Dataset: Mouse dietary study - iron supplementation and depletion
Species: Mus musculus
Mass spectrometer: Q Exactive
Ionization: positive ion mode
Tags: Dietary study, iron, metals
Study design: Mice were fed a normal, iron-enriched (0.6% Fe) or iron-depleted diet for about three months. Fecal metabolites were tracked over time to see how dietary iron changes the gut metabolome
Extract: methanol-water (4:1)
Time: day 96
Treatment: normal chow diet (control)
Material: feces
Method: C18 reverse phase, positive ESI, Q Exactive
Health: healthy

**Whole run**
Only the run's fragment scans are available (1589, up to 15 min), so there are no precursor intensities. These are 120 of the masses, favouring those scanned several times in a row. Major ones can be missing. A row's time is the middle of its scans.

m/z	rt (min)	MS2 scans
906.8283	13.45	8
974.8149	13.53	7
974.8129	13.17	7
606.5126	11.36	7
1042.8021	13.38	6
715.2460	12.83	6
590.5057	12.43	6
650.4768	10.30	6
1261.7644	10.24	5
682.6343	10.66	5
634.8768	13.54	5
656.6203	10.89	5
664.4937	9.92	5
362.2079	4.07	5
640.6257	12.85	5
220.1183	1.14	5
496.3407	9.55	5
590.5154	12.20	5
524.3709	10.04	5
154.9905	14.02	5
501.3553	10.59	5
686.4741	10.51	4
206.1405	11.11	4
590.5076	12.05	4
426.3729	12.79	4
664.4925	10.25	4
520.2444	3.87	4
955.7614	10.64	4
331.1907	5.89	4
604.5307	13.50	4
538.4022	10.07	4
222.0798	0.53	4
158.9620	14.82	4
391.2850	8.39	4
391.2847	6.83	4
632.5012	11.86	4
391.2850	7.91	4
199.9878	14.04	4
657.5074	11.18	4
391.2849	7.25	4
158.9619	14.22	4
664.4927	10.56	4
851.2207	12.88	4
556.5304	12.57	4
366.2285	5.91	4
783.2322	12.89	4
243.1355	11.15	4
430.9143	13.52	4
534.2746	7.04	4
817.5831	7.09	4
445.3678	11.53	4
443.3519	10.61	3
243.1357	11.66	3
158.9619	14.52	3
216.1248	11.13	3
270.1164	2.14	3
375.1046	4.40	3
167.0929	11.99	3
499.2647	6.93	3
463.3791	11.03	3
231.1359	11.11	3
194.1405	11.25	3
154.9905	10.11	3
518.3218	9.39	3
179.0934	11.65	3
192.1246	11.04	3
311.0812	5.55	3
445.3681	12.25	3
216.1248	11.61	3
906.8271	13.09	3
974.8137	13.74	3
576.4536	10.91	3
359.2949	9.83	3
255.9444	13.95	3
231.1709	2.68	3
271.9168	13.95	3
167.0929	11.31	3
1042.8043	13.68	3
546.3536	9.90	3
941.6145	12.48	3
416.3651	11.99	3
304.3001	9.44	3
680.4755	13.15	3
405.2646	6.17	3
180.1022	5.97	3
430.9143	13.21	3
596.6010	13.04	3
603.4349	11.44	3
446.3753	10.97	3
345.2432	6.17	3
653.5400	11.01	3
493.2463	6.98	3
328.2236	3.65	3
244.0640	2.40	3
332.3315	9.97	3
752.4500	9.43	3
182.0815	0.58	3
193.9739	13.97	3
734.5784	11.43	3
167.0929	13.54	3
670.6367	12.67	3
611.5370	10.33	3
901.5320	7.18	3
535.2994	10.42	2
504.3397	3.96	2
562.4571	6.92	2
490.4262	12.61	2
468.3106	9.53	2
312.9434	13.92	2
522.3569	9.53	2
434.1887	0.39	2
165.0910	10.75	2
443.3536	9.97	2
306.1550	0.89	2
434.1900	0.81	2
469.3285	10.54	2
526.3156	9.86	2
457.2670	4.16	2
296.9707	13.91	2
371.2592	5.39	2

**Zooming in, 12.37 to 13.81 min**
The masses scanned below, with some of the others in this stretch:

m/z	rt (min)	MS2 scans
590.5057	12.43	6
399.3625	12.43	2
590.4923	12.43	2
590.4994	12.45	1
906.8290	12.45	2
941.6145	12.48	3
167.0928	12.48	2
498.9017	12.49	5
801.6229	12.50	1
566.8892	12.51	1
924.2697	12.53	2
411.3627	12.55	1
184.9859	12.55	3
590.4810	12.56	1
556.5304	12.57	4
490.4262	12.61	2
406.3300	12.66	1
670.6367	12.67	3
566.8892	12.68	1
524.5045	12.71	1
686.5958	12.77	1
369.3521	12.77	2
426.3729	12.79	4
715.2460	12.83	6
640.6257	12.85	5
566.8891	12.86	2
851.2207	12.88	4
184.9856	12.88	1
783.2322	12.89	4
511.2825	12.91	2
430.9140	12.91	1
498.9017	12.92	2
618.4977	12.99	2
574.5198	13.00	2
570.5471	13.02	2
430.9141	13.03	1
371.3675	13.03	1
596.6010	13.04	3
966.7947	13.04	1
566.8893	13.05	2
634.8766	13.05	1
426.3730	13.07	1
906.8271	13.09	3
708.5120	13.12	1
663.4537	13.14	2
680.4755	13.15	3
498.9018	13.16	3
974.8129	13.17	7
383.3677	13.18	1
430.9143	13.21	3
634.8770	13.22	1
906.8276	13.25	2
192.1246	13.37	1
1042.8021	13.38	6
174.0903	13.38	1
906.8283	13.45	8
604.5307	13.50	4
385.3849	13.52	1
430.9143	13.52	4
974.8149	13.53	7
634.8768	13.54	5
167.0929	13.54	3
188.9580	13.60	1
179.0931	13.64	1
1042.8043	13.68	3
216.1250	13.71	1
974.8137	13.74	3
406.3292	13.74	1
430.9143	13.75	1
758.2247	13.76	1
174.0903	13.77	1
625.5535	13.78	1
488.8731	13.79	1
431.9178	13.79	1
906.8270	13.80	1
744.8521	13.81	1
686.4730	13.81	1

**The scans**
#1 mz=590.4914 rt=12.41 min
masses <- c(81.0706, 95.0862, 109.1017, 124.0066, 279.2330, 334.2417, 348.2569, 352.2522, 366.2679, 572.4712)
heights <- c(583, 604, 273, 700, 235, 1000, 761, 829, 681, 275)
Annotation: Small ions: 109.1017 C8H13+, 95.0862 C7H11+, 81.0706 C6H9+. No formula scored well. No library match.

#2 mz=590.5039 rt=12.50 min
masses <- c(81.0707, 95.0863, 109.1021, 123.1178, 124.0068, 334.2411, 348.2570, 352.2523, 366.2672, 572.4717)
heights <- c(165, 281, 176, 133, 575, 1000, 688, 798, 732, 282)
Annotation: Small ions: 123.1178 C9H15+, 109.1021 C8H13+, 95.0863 C7H11+, 81.0707 C6H9+. No formula scored well. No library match.

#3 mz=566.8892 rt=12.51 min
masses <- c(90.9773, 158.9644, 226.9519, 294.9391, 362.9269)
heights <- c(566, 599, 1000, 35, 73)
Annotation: Likely salt cluster ion. (p = 0.80)

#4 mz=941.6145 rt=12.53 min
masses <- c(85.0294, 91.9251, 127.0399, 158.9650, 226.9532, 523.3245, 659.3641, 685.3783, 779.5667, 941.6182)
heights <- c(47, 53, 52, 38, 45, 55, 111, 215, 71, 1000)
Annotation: Best ion formula, uncertain: C49H90NaO15+. (p = 0.59).
Annotated peaks: 941.6182 C49H90NaO15+ precursor | 779.5667 C43H80NaO10+ | 685.3783 C33H58NaO13+ | 523.3245 C27H48NaO8+ | 127.0399 C6H7O3+ | 85.0294 C4H5O2+

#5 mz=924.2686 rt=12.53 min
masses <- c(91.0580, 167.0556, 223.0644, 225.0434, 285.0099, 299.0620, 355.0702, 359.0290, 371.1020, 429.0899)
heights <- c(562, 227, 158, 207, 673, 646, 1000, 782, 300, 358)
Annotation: Likely siloxane background ion. (p = 0.95)

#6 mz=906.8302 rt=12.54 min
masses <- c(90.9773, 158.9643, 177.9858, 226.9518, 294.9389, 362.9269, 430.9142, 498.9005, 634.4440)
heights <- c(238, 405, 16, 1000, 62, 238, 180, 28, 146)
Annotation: Likely salt cluster ion. This scan alone may not settle the call. (p = 0.81)

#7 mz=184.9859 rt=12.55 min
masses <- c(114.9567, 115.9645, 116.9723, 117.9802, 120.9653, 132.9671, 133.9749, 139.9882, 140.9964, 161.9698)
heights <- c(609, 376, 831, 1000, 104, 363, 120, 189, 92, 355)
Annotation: Likely inorganic or metal-containing ion. (p = 0.80)

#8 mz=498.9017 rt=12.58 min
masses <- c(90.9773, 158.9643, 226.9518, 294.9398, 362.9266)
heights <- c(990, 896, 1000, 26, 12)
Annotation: Likely salt cluster ion. (p = 0.96)

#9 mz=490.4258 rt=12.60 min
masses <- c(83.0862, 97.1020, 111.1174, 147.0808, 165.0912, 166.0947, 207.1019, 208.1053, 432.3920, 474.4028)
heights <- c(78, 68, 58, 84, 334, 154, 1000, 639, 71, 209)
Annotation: [M+NH4]+ of C31H52O3; a weak lead is alpha-TOCHOPHERYL ACETATE, CC(=O)Oc1c(C)c(C)c2c(c1C)CCC(C)(CCCC(C)CCCC(C)CCCC(C)C)O2 or something close to it. (p = 0.57).
Annotated peaks: 207.1019 C12H15O3+ | 165.0912 C10H13O2+ | 147.0808 C10H11O+ | 111.1174 C8H15+ | 97.1020 C7H13+ | 83.0862 C6H11+

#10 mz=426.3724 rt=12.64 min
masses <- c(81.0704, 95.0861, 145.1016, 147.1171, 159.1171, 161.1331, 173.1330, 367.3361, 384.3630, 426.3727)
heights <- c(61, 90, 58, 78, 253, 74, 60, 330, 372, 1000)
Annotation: Best ion formula, uncertain: C29H48NO+. (p = 0.76). Class: Steroids and steroid derivatives.
Annotated peaks: 426.3727 C29H48NO+ precursor | 384.3630 C27H46N+ (loss of C2H2O) | 367.3361 C27H43+ (loss of C2H5NO) | 173.1330 C13H17+ | 161.1331 C12H17+ | 159.1171 C12H15+ | 147.1171 C11H15+ | 145.1016 C11H13+ | 95.0861 C7H11+ | 81.0704 C6H9+
Structure candidates, most likely first: CC(=O)NC1CCC2(C)C(=CC=C3C2CCC2(C)C3CCC2C(C)CCCC(C)C)C1 as [M+H]+: 0.07 | CC(=O)NC1CC2C3CCC(C(C)CCCC(C)C)C3(C)CCC2C2(C)CCC(O)CC12O as [M+H-2H2O]+: 0.04 | other: 0.89

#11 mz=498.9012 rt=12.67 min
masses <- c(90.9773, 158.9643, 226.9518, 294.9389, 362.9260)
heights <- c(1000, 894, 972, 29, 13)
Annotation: Likely salt cluster ion. (p = 0.96)

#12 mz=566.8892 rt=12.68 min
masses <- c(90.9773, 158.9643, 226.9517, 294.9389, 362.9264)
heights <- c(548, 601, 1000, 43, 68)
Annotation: Likely salt cluster ion. (p = 0.80)

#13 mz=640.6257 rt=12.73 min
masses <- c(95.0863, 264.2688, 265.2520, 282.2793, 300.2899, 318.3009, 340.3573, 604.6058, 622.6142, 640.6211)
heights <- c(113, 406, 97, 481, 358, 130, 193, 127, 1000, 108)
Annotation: Likely the lipid Cer 40:0;O3 (C40H81NO4, [M+H]+). (p = 0.76).
Annotated peaks: 640.6211 C40H82NO4+ precursor | 622.6142 C40H80NO3+ (loss of H2O) | 604.6058 C40H78NO2+ (loss of 2 H2O) | 318.3009 C18H40NO3+ | 300.2899 C18H38NO2+ | 282.2793 C18H36NO+ | 264.2688 C18H34N+ | 95.0863 C7H11+

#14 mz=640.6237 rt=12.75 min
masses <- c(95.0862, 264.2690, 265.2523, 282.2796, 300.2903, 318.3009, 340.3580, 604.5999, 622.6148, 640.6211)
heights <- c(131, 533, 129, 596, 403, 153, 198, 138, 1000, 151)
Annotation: Likely the lipid Cer 40:0;O3 (C40H81NO4, [M+H]+). (p = 0.76).
Annotated peaks: 640.6211 C40H82NO4+ precursor | 622.6148 C40H80NO3+ (loss of H2O) | 340.3580 C22H46NO+ | 318.3009 C18H40NO3+ | 300.2903 C18H38NO2+ | 282.2796 C18H36NO+ | 264.2690 C18H34N+ | 95.0862 C7H11+

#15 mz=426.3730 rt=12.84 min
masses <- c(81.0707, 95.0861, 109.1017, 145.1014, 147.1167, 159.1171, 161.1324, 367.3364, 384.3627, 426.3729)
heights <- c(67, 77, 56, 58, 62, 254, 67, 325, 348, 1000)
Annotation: Best ion formula, uncertain: C29H48NO+. (p = 0.76). Class: Steroids and steroid derivatives.
Annotated peaks: 426.3729 C29H48NO+ precursor | 384.3627 C27H46N+ (loss of C2H2O) | 367.3364 C27H43+ (loss of C2H5NO) | 161.1324 C12H17+ | 159.1171 C12H15+ | 147.1167 C11H15+ | 145.1014 C11H13+ | 109.1017 C8H13+ | 95.0861 C7H11+ | 81.0707 C6H9+
Structure candidates, most likely first: CC(=O)NC1CCC2(C)C(=CC=C3C2CCC2(C)C3CCC2C(C)CCCC(C)C)C1 as [M+H]+: 0.07 | CC(=O)NC1CC2C3CCC(C(C)CCCC(C)C)C3(C)CCC2C2(C)CCC(O)CC12O as [M+H-2H2O]+: 0.04 | other: 0.89

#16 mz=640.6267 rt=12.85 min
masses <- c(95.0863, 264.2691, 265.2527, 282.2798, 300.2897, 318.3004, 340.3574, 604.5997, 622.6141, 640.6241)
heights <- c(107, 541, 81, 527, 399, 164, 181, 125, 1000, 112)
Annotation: Likely the lipid Cer 40:0;O3 (C40H81NO4, [M+H]+). (p = 0.76).
Annotated peaks: 640.6241 C40H82NO4+ precursor | 622.6141 C40H80NO3+ (loss of H2O) | 340.3574 C22H46NO+ | 318.3004 C18H40NO3+ | 300.2897 C18H38NO2+ | 282.2798 C18H36NO+ | 265.2527 C18H33O+ | 264.2691 C18H34N+ | 95.0863 C7H11+

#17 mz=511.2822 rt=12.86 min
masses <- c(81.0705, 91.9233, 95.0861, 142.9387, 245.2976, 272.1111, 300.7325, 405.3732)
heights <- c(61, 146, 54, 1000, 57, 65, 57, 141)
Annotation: Small ions: 95.0861 C7H11+, 81.0705 C6H9+. No formula scored well. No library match.

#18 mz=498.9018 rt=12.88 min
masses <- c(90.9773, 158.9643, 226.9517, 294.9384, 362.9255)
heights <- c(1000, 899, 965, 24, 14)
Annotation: Likely salt cluster ion. (p = 0.96)

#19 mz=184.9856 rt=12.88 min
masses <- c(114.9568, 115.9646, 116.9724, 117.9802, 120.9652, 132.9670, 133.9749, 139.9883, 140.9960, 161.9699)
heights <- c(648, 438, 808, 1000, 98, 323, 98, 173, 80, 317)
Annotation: Likely inorganic or metal-containing ion. (p = 0.80)

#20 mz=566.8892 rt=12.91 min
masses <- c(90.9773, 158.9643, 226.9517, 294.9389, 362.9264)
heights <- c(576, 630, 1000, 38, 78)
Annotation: Likely salt cluster ion. (p = 0.80)

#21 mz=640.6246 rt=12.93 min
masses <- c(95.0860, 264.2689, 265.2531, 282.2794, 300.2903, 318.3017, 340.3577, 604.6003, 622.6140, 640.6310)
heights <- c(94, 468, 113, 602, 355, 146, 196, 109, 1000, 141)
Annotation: Likely the lipid Cer 40:0;O3 (C40H81NO4, [M+H]+). (p = 0.76).
Annotated peaks: 640.6310 C40H82NO4+ precursor | 622.6140 C40H80NO3+ (loss of H2O) | 340.3577 C22H46NO+ | 318.3017 C18H40NO3+ | 300.2903 C18H38NO2+ | 282.2794 C18H36NO+ | 265.2531 C18H33O+ | 264.2689 C18H34N+ | 95.0860 C7H11+

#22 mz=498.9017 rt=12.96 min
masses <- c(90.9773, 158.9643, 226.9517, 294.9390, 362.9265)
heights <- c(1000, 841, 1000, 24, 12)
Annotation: Likely salt cluster ion. (p = 0.96)

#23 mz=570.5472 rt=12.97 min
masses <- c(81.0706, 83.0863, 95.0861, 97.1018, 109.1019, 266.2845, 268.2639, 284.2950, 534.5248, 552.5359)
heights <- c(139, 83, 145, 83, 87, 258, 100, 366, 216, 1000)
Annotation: C35H72NO4+; most likely C35H71NO4 as [M+H]+. No structure assigned. (p = 0.99). Class: Sphingolipids.
Annotated peaks: 552.5359 C35H70NO3+ (loss of H2O) | 534.5248 C35H68NO2+ (loss of 2 H2O) | 284.2950 C18H38NO+ | 268.2639 C17H34NO+ | 266.2845 C18H36N+ | 109.1019 C8H13+ | 97.1018 C7H13+ | 95.0861 C7H11+ | 83.0863 C6H11+ | 81.0706 C6H9+

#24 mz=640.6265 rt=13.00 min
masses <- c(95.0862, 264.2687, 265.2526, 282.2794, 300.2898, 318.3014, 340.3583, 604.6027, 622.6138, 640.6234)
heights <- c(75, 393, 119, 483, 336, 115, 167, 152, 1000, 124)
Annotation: Likely the lipid Cer 40:0;O3 (C40H81NO4, [M+H]+). (p = 0.76).
Annotated peaks: 640.6234 C40H82NO4+ precursor | 622.6138 C40H80NO3+ (loss of H2O) | 604.6027 C40H78NO2+ (loss of 2 H2O) | 340.3583 C22H46NO+ | 318.3014 C18H40NO3+ | 300.2898 C18H38NO2+ | 282.2794 C18H36NO+ | 265.2526 C18H33O+ | 264.2687 C18H34N+ | 95.0862 C7H11+

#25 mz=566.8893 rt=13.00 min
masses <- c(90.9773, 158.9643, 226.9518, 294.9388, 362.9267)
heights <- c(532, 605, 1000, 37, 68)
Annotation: Likely salt cluster ion. (p = 0.80)

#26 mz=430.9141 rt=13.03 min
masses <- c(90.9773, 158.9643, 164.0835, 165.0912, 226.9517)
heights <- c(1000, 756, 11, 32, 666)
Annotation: Likely salt cluster ion. (p = 0.84)

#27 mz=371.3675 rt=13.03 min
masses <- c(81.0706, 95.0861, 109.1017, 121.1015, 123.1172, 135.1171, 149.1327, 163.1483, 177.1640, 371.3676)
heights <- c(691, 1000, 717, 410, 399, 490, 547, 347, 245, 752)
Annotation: Composition C27H47+; not identified further. (p = 1.00).
Annotated peaks: 371.3676 C27H47+ precursor | 177.1640 C13H21+ | 163.1483 C12H19+ | 149.1327 C11H17+ | 135.1171 C10H15+ | 123.1172 C9H15+ | 121.1015 C9H13+ | 109.1017 C8H13+ | 95.0861 C7H11+ | 81.0706 C6H9+

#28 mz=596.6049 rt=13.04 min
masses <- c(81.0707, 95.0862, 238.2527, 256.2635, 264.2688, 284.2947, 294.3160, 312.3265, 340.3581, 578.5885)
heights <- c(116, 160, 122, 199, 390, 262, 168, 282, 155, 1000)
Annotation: Small ions: 95.0862 C7H11+, 81.0707 C6H9+. No formula scored well. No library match.

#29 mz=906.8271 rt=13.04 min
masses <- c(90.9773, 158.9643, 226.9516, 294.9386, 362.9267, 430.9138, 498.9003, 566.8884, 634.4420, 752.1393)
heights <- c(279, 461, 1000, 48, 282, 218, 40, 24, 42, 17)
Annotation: Likely salt cluster ion. This scan alone may not settle the call. (p = 0.88)

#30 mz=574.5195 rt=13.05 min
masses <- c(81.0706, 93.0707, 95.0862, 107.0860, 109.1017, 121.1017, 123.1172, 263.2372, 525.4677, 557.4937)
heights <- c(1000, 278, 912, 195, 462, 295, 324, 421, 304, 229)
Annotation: Best ion formula, uncertain: C37H68NO3+. (p = 0.69).
Annotated peaks: 557.4937 C37H65O3+ (loss of NH3) | 525.4677 C36H61O2+ | 263.2372 C18H31O+ | 123.1172 C9H15+ | 121.1017 C9H13+ | 109.1017 C8H13+ | 107.0860 C8H11+ | 95.0862 C7H11+ | 93.0707 C7H9+ | 81.0706 C6H9+

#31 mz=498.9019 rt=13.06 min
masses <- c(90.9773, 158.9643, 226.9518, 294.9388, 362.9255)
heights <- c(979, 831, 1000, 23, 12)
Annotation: Likely salt cluster ion. (p = 0.96)

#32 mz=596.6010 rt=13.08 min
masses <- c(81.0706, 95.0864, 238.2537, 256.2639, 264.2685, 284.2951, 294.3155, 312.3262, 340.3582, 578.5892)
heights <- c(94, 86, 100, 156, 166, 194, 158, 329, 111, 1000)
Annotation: C38H77NO3, [M+H]+: Cer 38:0;O2 or an isomer (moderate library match). (ceramide).
Annotated peaks: 578.5892 C38H76NO2+ (loss of H2O) | 340.3582 C22H46NO+ | 312.3262 C20H42NO+ | 294.3155 C20H40N+ | 284.2951 C18H38NO+ | 256.2639 C16H34NO+ | 95.0864 C7H11+

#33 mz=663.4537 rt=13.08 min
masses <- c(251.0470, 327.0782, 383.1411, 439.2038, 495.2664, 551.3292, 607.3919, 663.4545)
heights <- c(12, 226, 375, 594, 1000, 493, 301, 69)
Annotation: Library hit: Tris(2,4-di-tert-butylphenyl)phosphate; C42H63O4P; [M+H]+; CC(C)(C)c1ccc(OP(=O)(Oc2ccc(C(C)(C)C)cc2C(C)(C)C)Oc2ccc(C(C)(C)C)cc2C(C)(C)C)c(C(C)(C)C)c1.
Annotated peaks: 663.4545 C42H64O4P+ precursor | 607.3919 C38H56O4P+ (loss of C4H8) | 551.3292 C34H48O4P+ | 495.2664 C30H40O4P+ | 439.2038 C26H32O4P+ | 383.1411 C22H24O4P+

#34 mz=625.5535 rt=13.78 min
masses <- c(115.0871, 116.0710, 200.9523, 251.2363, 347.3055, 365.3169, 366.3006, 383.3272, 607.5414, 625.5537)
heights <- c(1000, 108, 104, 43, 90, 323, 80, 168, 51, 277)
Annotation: C37H73N2O5+; most likely C37H72N2O5 as [M+H]+. No structure assigned. (p = 0.96). Class: Carboxylic acids and derivatives.
Annotated peaks: 625.5537 C37H73N2O5+ precursor | 607.5414 C37H71N2O4+ (loss of H2O) | 383.3272 C22H43N2O3+ | 366.3006 C22H40NO3+ | 365.3169 C22H41N2O2+ | 116.0710 C5H10NO2+ | 115.0871 C5H11N2O+
Structure candidates for C37H72N2O5 [M+H]+, most likely first: Ornithine-containing lipid, CC(C)CCCCCCCCCCCC(=O)OC(CCCCCCCCCCCC(C)C)CC(=O)NC(CCCN)C(=O)O: 0.13 | other: 0.87

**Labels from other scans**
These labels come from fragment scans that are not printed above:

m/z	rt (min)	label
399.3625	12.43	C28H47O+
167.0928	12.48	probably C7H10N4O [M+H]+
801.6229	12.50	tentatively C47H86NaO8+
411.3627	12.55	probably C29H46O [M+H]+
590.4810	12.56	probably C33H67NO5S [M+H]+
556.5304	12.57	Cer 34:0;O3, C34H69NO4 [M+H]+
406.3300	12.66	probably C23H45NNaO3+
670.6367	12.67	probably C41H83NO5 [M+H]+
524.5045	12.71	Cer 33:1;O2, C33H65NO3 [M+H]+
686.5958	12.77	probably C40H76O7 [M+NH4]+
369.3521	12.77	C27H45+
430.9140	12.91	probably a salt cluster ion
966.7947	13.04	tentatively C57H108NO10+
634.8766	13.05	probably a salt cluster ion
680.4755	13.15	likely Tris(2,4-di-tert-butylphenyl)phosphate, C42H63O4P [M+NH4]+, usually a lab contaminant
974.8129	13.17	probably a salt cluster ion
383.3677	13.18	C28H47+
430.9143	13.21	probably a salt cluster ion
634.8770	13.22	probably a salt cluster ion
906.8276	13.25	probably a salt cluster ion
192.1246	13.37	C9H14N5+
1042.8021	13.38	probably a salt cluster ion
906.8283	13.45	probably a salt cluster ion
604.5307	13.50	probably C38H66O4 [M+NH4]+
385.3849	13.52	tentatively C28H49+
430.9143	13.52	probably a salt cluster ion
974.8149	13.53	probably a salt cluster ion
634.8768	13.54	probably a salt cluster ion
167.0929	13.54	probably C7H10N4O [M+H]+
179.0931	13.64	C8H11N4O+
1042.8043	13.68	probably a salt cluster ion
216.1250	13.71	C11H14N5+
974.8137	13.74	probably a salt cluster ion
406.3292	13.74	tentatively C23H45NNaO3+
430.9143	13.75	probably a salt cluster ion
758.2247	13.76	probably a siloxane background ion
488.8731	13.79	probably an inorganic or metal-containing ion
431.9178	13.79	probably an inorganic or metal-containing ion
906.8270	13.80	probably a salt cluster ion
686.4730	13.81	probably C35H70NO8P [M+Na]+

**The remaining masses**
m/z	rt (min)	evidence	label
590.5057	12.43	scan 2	not assigned
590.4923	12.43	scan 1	not assigned
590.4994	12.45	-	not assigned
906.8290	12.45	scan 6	probably a salt cluster ion
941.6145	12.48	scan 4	tentatively C49H90NaO15+
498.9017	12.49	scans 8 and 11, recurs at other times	probably a salt cluster ion (perhaps background, or a peak's tail)
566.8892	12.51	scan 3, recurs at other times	probably a salt cluster ion (perhaps background, or a peak's tail)
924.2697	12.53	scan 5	probably a siloxane background ion
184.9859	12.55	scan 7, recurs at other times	probably an inorganic or metal-containing ion (perhaps background, or a peak's tail)
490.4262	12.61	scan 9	tentatively alpha-TOCHOPHERYL ACETATE or an isomer, C31H52O3 [M+NH4]+
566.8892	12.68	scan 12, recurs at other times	probably a salt cluster ion (perhaps background, or a peak's tail)
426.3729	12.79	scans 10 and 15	tentatively C29H48NO+
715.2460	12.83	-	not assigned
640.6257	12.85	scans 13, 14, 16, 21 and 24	likely Cer 40:0;O3, C40H81NO4 [M+H]+
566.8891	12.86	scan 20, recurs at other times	probably a salt cluster ion (perhaps background, or a peak's tail)
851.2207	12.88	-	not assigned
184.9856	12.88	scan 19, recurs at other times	probably an inorganic or metal-containing ion (perhaps background, or a peak's tail)
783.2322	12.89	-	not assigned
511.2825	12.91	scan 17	not assigned
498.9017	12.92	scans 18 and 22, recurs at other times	probably a salt cluster ion (perhaps background, or a peak's tail)
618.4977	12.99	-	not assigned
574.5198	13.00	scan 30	tentatively C37H68NO3+
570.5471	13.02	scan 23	probably C35H71NO4 [M+H]+
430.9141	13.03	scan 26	probably a salt cluster ion
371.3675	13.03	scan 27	C27H47+
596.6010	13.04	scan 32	tentatively Cer 38:0;O2 or an isomer, C38H77NO3 [M+H]+
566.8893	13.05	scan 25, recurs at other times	probably a salt cluster ion (perhaps background, or a peak's tail)
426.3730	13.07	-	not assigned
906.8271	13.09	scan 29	probably a salt cluster ion
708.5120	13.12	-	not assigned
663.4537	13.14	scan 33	putatively Tris(2,4-di-tert-butylphenyl)phosphate, C42H63O4P [M+H]+, usually a lab contaminant
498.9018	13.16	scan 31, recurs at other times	probably a salt cluster ion (perhaps background, or a peak's tail)
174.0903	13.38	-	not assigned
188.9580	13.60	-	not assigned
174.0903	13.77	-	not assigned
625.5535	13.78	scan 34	probably C37H72N2O5 [M+H]+
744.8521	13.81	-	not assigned